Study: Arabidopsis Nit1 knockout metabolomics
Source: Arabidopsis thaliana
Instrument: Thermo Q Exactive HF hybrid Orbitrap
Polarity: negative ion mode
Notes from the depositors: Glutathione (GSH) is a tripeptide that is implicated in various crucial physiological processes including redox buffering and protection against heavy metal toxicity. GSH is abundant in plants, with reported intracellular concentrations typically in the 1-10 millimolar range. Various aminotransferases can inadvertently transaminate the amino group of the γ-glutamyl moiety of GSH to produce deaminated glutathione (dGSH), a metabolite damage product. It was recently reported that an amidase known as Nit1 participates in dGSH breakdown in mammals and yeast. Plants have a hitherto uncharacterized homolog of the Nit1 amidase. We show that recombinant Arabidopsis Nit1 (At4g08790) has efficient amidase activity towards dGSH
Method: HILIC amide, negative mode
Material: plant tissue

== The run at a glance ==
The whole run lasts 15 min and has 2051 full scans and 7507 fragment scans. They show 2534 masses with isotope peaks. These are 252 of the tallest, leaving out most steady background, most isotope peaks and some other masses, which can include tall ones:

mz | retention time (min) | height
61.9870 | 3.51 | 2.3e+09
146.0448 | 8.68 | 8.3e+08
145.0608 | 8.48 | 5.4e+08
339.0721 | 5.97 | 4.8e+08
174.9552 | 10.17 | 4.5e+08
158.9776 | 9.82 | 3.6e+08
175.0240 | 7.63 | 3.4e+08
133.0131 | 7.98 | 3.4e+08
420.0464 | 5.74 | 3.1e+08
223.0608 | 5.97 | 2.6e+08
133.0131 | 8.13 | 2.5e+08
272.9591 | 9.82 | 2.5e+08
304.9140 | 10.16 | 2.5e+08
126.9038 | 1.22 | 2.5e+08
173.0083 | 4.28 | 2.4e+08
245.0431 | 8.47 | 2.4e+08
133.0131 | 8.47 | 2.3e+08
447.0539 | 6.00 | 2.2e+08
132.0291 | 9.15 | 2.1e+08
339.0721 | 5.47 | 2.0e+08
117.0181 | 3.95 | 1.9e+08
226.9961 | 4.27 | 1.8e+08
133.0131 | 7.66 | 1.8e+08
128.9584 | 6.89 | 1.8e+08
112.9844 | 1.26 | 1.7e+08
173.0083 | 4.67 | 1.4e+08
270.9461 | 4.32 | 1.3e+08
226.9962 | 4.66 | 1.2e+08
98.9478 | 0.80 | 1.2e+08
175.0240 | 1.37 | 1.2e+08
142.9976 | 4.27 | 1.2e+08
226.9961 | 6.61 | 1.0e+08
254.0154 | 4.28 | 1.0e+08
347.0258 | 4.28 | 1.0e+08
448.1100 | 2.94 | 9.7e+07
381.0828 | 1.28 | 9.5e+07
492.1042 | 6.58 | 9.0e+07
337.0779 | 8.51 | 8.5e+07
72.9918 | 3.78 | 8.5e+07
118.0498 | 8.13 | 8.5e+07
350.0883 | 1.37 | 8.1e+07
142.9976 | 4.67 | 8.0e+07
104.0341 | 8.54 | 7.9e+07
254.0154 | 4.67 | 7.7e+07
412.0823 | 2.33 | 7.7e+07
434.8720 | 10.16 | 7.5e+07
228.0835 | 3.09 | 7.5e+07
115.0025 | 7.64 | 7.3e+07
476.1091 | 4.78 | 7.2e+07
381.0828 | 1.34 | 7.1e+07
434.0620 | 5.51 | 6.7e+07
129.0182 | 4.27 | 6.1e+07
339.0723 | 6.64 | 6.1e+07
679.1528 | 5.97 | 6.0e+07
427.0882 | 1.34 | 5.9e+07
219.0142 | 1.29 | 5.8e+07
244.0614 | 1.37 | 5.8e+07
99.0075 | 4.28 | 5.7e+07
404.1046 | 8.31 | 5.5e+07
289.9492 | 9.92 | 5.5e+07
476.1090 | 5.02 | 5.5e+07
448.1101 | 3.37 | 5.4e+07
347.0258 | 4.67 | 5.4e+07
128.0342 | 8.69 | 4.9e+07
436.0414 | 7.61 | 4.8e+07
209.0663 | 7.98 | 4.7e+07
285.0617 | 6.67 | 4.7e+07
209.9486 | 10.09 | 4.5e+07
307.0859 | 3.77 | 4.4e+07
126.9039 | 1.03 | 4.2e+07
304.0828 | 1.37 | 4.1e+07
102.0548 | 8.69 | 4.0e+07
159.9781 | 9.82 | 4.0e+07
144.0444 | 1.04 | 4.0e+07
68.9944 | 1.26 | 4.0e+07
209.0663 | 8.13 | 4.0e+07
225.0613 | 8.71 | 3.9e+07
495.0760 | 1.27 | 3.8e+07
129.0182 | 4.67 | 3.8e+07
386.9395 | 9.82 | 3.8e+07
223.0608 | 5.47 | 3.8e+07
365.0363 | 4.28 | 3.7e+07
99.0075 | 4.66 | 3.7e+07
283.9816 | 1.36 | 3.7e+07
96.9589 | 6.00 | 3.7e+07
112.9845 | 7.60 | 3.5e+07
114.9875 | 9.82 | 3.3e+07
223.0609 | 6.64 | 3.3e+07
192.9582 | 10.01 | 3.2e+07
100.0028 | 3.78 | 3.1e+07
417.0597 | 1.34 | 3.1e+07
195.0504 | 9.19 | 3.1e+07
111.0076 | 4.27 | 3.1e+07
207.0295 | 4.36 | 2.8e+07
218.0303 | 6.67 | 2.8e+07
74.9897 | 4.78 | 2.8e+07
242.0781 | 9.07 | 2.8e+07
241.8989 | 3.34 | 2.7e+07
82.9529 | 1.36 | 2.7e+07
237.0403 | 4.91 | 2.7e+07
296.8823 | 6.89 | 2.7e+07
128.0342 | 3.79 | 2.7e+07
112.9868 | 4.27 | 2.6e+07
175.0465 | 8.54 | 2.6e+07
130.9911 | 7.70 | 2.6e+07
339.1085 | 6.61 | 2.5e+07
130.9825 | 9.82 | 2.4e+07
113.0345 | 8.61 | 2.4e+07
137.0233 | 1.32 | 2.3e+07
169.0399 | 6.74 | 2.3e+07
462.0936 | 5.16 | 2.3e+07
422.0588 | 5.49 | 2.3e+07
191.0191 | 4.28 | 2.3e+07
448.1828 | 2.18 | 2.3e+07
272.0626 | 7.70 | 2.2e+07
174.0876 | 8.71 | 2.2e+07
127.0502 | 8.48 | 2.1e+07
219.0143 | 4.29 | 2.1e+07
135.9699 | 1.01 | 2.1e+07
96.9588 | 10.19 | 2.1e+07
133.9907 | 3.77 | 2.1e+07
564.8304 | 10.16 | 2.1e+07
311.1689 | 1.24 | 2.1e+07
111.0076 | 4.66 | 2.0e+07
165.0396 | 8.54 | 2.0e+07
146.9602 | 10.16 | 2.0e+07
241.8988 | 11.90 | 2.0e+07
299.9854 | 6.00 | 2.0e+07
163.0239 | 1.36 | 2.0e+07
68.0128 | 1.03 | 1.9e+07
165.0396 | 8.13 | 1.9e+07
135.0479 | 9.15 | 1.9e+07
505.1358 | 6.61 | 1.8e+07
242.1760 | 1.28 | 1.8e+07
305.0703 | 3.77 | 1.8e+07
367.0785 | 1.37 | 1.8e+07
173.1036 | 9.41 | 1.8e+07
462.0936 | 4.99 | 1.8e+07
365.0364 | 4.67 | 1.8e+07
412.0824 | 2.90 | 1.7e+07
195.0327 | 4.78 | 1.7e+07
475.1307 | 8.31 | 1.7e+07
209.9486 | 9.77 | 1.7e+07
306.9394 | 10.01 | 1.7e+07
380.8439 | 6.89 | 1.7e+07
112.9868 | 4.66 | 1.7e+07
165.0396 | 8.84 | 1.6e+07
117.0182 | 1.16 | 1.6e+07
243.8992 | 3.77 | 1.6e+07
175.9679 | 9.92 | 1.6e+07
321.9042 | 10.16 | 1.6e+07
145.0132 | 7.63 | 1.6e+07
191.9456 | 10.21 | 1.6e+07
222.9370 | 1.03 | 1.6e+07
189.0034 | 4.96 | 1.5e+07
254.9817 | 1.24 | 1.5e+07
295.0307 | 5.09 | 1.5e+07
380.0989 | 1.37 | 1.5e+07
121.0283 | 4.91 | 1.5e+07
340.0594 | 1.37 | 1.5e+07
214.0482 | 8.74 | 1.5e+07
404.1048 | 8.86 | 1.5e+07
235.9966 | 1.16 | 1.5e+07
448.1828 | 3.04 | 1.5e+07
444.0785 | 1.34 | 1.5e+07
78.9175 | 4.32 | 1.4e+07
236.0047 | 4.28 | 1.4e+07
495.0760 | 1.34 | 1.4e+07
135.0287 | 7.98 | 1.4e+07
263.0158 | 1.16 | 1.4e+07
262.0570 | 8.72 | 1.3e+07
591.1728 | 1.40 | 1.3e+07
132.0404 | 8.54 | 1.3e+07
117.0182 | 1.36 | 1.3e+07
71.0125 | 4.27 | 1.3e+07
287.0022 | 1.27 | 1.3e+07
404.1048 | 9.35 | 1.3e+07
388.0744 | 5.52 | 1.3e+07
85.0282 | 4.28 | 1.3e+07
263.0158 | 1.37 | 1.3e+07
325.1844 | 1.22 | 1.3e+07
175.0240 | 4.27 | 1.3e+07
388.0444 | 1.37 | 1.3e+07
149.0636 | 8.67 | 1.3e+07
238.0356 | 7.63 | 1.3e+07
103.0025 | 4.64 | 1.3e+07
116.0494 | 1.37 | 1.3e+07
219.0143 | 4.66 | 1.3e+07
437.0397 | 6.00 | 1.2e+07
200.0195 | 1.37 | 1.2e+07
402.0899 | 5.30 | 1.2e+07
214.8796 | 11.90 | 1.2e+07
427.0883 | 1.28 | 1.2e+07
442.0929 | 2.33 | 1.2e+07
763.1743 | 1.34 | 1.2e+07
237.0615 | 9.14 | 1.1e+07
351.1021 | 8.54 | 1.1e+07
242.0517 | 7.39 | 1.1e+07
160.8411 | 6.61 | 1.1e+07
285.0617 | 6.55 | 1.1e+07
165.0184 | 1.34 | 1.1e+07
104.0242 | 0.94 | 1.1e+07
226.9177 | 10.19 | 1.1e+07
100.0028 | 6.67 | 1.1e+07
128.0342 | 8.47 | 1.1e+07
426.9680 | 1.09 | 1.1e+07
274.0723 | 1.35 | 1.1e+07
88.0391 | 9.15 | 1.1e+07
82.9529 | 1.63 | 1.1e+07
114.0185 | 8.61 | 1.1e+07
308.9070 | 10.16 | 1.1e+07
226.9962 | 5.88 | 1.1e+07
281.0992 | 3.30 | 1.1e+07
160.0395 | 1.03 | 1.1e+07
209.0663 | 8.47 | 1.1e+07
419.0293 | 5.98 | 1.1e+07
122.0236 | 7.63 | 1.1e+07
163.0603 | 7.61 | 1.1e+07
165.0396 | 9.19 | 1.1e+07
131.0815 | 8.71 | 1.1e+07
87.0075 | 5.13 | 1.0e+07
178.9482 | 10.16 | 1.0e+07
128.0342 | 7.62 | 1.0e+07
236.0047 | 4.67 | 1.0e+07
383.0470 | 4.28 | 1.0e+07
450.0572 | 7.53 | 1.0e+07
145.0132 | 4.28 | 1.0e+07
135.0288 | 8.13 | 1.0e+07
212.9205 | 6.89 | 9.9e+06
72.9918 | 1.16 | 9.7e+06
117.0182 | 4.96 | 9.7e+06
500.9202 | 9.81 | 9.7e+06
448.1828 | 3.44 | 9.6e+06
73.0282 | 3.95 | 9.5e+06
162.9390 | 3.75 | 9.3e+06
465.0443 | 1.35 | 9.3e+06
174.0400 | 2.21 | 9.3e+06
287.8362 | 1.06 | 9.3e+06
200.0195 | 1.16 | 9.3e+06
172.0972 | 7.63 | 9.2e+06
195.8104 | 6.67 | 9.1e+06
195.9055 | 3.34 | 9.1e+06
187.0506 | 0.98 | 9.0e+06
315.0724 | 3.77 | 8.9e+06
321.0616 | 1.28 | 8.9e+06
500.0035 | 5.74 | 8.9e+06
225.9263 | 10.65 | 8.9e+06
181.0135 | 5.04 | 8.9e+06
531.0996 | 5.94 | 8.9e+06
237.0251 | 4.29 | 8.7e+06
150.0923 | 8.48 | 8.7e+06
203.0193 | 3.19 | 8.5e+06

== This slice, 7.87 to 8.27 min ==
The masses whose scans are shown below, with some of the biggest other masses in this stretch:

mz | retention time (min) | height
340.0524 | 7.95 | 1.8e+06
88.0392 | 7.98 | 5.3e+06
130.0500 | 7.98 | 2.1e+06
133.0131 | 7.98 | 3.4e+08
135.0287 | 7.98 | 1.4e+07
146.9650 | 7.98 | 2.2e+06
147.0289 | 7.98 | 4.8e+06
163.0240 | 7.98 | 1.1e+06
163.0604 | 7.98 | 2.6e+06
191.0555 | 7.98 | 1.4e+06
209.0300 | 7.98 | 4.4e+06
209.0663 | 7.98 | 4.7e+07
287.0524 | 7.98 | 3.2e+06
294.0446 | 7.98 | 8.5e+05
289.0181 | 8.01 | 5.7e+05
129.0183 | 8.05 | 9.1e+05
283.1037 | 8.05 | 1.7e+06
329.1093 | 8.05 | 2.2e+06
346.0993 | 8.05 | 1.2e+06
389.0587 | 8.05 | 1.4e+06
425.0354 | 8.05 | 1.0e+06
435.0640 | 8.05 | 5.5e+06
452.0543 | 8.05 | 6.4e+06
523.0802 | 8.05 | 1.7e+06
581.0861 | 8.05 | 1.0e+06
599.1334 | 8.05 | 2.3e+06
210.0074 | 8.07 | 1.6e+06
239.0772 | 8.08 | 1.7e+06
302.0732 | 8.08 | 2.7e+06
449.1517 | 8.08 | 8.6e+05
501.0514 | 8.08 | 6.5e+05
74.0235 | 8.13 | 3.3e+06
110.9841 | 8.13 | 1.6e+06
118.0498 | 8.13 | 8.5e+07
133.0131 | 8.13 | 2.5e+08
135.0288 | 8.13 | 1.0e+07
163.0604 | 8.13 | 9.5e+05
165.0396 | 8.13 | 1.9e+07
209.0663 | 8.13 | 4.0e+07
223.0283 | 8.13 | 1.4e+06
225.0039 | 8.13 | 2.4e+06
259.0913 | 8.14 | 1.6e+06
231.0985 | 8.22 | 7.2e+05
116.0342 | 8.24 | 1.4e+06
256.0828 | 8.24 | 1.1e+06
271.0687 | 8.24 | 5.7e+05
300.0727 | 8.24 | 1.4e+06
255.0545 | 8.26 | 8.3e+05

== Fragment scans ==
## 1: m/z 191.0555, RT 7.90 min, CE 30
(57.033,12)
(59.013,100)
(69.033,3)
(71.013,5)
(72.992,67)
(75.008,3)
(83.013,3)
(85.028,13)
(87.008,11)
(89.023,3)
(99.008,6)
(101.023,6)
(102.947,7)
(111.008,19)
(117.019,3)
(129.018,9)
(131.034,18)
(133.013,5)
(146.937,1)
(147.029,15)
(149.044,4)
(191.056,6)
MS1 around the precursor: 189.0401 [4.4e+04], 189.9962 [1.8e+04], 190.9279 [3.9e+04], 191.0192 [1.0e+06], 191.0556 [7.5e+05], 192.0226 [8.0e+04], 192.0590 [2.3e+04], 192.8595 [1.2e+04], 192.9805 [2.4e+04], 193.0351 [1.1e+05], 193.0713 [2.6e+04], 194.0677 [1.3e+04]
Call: Ion formula C7H11O6-; adduct and structure open.

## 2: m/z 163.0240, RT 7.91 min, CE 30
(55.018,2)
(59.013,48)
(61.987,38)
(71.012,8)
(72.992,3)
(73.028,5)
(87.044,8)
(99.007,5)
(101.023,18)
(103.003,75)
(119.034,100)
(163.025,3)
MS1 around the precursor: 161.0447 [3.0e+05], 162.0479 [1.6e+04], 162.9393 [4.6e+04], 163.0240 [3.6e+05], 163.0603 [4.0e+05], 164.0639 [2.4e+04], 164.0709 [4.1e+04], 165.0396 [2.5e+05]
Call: Losses from the precursor: CO2 to 119.034, C2H4O2 to 103.003. Small ions: 103.003 C3H3O4-, 101.023 C4H5O3-, 87.044 C4H7O2-, 71.012 C3H3O2-, 59.013 C2H3O2-. Candidate ion formulas, none certain: C5H7O6-, score 0.78. The spectrum may be mixed.

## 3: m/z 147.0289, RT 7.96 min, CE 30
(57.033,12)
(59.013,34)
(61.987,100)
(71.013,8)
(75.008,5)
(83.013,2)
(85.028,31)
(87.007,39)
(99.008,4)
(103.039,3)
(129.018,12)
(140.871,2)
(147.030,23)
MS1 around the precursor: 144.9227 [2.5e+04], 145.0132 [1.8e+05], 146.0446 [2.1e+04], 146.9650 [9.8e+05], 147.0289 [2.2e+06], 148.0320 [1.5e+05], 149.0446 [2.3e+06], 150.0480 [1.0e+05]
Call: Losses from the precursor: H2O to 129.018, C2H4O2 to 87.007. Ion formula C5H7O5-; adduct and structure open.

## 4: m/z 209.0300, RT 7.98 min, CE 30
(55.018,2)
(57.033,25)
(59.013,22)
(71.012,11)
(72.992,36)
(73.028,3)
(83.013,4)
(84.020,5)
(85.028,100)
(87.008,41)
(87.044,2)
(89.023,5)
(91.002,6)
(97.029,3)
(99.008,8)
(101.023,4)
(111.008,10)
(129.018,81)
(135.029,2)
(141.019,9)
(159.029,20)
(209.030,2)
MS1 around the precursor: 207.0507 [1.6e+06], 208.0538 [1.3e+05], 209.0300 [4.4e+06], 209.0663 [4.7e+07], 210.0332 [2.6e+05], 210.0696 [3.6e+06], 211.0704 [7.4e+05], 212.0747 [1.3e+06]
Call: Ion formula C6H9O8-; adduct and structure open.

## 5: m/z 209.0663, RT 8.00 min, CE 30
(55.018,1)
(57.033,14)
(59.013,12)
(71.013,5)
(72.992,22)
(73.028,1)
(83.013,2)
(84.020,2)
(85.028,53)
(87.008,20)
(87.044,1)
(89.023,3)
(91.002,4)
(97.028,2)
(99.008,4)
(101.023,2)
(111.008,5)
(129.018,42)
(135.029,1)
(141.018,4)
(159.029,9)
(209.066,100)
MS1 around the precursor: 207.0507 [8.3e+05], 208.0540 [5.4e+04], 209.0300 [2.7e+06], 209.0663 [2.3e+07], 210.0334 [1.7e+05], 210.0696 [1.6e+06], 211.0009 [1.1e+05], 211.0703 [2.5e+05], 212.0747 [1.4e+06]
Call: Ion C7H13O7-, likely [M-H]- of C7H14O7; structure open.
Ranked candidates for C7H14O7 [M-H]-:
0.12 2,4,5,6-tetrahydroxy-3-methoxyhexanoic acid, COC(C(O)C(=O)O)C(O)C(O)CO (in silico)
0.03 COC(CO)C(O)C(O)C(O)C(=O)O (in silico)
0.85 other

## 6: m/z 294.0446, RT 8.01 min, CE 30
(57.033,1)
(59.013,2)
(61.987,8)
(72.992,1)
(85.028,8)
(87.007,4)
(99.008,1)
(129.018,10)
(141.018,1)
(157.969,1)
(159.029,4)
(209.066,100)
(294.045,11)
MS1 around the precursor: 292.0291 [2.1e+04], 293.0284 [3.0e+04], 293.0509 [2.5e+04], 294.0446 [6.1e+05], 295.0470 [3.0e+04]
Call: Small ions: 85.028 C4H5O2-. Candidate ion formulas, none certain: C13H12NO5S-, score 0.88. Top candidate: [M-H]- of C13H13NO5S.

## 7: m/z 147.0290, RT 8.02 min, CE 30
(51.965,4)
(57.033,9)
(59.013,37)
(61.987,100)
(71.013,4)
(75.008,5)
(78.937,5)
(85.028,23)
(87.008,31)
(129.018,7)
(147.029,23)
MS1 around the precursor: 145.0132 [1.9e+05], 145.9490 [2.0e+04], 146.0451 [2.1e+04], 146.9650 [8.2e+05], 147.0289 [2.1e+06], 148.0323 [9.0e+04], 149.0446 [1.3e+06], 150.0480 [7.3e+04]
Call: Losses from the precursor: C2H4O2 to 87.008. Ion formula C5H7O5-; adduct and structure open.

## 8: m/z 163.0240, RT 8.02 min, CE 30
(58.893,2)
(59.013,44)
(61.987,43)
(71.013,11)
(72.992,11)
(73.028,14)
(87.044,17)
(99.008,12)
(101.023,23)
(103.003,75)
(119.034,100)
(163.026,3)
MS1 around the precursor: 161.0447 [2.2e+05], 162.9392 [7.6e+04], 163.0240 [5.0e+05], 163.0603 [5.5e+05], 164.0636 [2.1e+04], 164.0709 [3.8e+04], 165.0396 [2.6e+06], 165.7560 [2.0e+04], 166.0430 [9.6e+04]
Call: Losses from the precursor: CO2 to 119.034, C2H4O2 to 103.003. Small ions: 103.003 C3H3O4-, 101.023 C4H5O3-, 87.044 C4H7O2-, 73.028 C3H5O2-, 59.013 C2H3O2-. Candidate ion formulas, none certain: C5H7O6-, score 0.81. The spectrum may be mixed.

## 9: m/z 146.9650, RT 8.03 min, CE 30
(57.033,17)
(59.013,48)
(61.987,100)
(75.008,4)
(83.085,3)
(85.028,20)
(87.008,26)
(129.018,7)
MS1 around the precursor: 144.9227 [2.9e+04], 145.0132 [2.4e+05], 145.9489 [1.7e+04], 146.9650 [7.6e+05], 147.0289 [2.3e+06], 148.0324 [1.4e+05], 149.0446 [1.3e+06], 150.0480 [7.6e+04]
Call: No annotation. The spectrum may be mixed.

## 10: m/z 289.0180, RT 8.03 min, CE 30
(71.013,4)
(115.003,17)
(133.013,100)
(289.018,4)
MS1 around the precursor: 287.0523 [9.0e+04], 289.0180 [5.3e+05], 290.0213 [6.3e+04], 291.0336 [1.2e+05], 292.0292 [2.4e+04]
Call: Ion formula probably C10H9O10-.
Ranked candidates for C10H10O10 [M-H]-:
0.10 O=CCC1(O)CC(=O)OC(C(=O)O)CC(=O)OOC1=O
0.04 1,4,7,10,13-pentaoxacyclopentadecane-2,5,8,11,14-pentone, O=C1COC(=O)COC(=O)COC(=O)COC(=O)CO1
0.86 other

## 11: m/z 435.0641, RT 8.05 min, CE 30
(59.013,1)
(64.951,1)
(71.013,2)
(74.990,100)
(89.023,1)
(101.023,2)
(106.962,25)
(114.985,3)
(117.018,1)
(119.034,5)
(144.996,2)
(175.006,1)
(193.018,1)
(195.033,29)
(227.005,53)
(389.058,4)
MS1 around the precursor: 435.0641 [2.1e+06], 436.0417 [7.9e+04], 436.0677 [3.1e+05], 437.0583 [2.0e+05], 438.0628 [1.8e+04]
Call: Ion formula C13H23O12S2-; adduct and structure open. Class: Organooxygen compounds.

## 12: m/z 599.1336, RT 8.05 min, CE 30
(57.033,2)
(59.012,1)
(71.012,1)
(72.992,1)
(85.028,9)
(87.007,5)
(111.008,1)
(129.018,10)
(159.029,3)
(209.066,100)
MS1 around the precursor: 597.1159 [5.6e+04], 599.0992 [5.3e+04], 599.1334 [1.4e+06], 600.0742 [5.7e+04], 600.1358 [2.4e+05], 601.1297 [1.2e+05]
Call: Small ions: 85.028 C4H5O2-. Candidate ion formulas, none certain: C36H23O9-, score 0.33.

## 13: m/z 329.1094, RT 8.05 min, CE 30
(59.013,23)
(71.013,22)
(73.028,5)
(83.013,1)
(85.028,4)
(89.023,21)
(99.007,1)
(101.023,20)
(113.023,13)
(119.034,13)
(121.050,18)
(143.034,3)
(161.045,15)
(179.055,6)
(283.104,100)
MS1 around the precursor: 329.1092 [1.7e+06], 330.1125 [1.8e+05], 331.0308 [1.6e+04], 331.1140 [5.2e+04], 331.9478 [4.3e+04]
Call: Ion formula C11H21O11-; adduct and structure open.

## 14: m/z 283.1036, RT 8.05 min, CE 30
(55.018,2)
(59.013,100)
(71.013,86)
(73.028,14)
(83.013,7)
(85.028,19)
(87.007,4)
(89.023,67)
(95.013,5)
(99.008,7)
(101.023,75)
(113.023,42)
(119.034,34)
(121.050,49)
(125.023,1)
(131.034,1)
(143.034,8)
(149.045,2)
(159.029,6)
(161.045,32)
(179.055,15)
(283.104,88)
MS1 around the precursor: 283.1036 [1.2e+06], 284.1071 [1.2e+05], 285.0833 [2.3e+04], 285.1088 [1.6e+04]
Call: Appears at about the same time as scan 13, and the two masses fit one molecule, C10H20O9, as [M+HCOO]- there and [M-H]- here. That would make the ion C10H19O9-.

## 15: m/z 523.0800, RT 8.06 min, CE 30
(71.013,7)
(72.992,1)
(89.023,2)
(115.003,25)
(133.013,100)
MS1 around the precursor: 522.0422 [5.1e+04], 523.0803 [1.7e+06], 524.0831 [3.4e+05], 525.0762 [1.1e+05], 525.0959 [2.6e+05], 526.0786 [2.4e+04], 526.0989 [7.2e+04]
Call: Small ions: 115.003 C4H3O4-, 71.013 C3H3O2-. Candidate ion formulas, none certain: C15H23O20-, score 0.47; C26H20O10P-, score 0.37.

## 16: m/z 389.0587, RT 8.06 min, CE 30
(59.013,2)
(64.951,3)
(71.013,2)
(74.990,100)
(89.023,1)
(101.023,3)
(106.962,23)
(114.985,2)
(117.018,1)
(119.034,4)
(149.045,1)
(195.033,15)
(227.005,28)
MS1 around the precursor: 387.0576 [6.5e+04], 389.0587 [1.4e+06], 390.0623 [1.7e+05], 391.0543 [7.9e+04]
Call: Comes out with scan 11, and together they fit one molecule, C12H22O10S2, as [M+HCOO]- there and [M-H]- here. Losses from the precursor: C6H10O5 to 227.005. Tentatively OCC1OC(SSC2OC(CO)C(O)C(O)C2O)C(O)C(O)C1O or a related isomer (C12H22O10S2, [M-H]-).
Ranked candidates for C12H22O10S2 [M-H]-:
0.39 OCC1OC(SSC2OC(CO)C(O)C(O)C2O)C(O)C(O)C1O
0.10 OCC(O)C1OC(SSC2OC(C(O)CO)C(O)C2O)C(O)C1O
0.06 OCC1SC(OC2(O)SC(CO)C(O)C(O)C2O)C(O)C(O)C1O
0.45 other

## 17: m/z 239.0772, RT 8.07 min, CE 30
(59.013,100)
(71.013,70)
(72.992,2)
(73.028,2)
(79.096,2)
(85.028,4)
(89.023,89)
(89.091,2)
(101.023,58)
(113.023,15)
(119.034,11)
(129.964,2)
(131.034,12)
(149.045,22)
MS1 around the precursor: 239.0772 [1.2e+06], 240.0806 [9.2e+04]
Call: Ion formula C8H15O8-; adduct and structure open.

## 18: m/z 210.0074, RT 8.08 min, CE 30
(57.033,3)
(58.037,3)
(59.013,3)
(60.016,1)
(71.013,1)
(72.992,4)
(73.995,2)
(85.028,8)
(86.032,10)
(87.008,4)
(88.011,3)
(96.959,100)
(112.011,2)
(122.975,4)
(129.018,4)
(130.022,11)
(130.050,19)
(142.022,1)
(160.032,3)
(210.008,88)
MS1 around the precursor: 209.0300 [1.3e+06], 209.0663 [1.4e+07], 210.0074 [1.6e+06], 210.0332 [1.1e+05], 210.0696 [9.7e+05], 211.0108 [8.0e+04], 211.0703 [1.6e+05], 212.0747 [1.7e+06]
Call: Ion C5H8NO6S-, likely [M-H]- of C5H9NO6S; structure open.

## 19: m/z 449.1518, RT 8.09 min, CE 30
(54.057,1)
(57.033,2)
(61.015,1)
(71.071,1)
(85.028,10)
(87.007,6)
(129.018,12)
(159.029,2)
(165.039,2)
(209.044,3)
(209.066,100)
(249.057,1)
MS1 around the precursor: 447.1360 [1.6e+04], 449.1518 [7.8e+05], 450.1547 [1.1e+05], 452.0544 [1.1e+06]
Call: Small ions: 87.007 C3H3O3-, 85.028 C4H5O2-. Candidate ion formulas, none certain: C16H25N4O11-, score 0.47.

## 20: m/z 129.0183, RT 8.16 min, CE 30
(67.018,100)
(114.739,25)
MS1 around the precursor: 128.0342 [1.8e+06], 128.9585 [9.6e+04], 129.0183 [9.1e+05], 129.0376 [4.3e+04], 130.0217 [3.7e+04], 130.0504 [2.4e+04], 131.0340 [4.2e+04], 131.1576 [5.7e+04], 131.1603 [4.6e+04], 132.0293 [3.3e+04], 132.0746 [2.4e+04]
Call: Ion formula C5H5O4-; adduct and structure open. A better scan would help confirm this.

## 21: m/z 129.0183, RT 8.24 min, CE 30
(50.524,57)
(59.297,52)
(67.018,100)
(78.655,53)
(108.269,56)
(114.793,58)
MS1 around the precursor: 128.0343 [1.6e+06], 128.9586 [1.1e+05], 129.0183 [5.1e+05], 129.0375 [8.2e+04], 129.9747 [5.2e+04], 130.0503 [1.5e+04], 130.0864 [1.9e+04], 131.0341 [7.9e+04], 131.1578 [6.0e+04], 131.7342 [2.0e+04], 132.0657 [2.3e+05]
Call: Ion formula C5H5O4-; adduct and structure open. A better scan would help confirm this. Some main peaks are unassigned, so the spectrum may be mixed.

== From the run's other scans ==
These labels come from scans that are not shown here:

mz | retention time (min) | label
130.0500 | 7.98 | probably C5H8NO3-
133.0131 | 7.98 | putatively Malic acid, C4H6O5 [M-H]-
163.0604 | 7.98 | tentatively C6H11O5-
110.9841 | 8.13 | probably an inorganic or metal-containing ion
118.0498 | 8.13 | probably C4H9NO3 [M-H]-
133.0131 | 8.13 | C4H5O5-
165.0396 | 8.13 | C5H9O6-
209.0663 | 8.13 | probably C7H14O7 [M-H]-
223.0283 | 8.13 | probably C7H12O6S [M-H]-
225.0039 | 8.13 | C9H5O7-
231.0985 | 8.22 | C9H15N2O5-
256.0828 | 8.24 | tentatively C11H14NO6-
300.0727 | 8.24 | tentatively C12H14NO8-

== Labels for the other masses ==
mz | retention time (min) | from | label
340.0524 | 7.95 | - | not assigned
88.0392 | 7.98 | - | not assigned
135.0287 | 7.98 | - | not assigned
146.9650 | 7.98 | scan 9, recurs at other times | not assigned (perhaps background, or a peak's tail)
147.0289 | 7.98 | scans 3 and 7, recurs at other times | C5H7O5- (perhaps background, or a peak's tail)
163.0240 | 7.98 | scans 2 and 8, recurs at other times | not assigned (perhaps background, or a peak's tail)
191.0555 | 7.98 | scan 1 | C7H11O6-
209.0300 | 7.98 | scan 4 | C6H9O8-
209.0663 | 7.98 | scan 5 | probably C7H14O7 [M-H]-
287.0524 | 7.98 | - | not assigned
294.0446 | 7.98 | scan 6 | not assigned
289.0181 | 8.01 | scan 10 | tentatively C10H9O10-
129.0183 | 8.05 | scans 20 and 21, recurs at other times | probably C5H5O4- (perhaps background, or a peak's tail)
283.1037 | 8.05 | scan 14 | probably C10H20O9 [M-H]-
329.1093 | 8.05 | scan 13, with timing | probably [M+HCOO]- of the molecule that gives 283.1037 (C10H20O9)
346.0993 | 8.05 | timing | probably [M+NO3]- of the molecule that gives 283.1037 (C10H20O9)
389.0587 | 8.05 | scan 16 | tentatively OCC1OC(SSC2OC(CO)C(O)C(O)C2O)C(O)C(O)C1O or an isomer, C12H22O10S2 [M-H]-
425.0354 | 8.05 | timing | probably [M+Cl]- of the molecule that gives 389.0587 (tentatively OCC1OC(SSC2OC(CO)C(O)C(O)C2O)C(O)C(O)C1O or an isomer)
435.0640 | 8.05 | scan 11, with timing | probably [M+HCOO]- of the molecule that gives 389.0587 (tentatively OCC1OC(SSC2OC(CO)C(O)C(O)C2O)C(O)C(O)C1O or an isomer)
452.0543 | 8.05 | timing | probably [M+NO3]- of the molecule that gives 389.0587 (tentatively OCC1OC(SSC2OC(CO)C(O)C(O)C2O)C(O)C(O)C1O or an isomer)
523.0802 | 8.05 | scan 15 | not assigned
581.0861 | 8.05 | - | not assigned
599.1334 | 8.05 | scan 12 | not assigned
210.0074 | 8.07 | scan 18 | probably C5H9NO6S [M-H]-
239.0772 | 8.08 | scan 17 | C8H15O8-
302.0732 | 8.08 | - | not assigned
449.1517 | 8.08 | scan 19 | not assigned
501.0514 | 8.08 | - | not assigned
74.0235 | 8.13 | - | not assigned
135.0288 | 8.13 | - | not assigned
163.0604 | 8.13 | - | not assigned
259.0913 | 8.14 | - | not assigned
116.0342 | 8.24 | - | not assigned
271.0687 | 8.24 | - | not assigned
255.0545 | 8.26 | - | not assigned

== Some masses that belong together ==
- At 8.05 min, 4 masses probably come from one molecule, tentatively OCC1OC(SSC2OC(CO)C(O)C(O)C2O)C(O)C(O)C1O or an isomer (C12H22O10S2): 389.0587 [M-H]-, 435.0640 [M+HCOO]-, 425.0354 [M+Cl]- and 452.0543 [M+NO3]-.
- At 8.05 min, 3 masses probably come from one molecule, C10H20O9: 283.1037 [M-H]-, 329.1093 [M+HCOO]- and 346.0993 [M+NO3]-.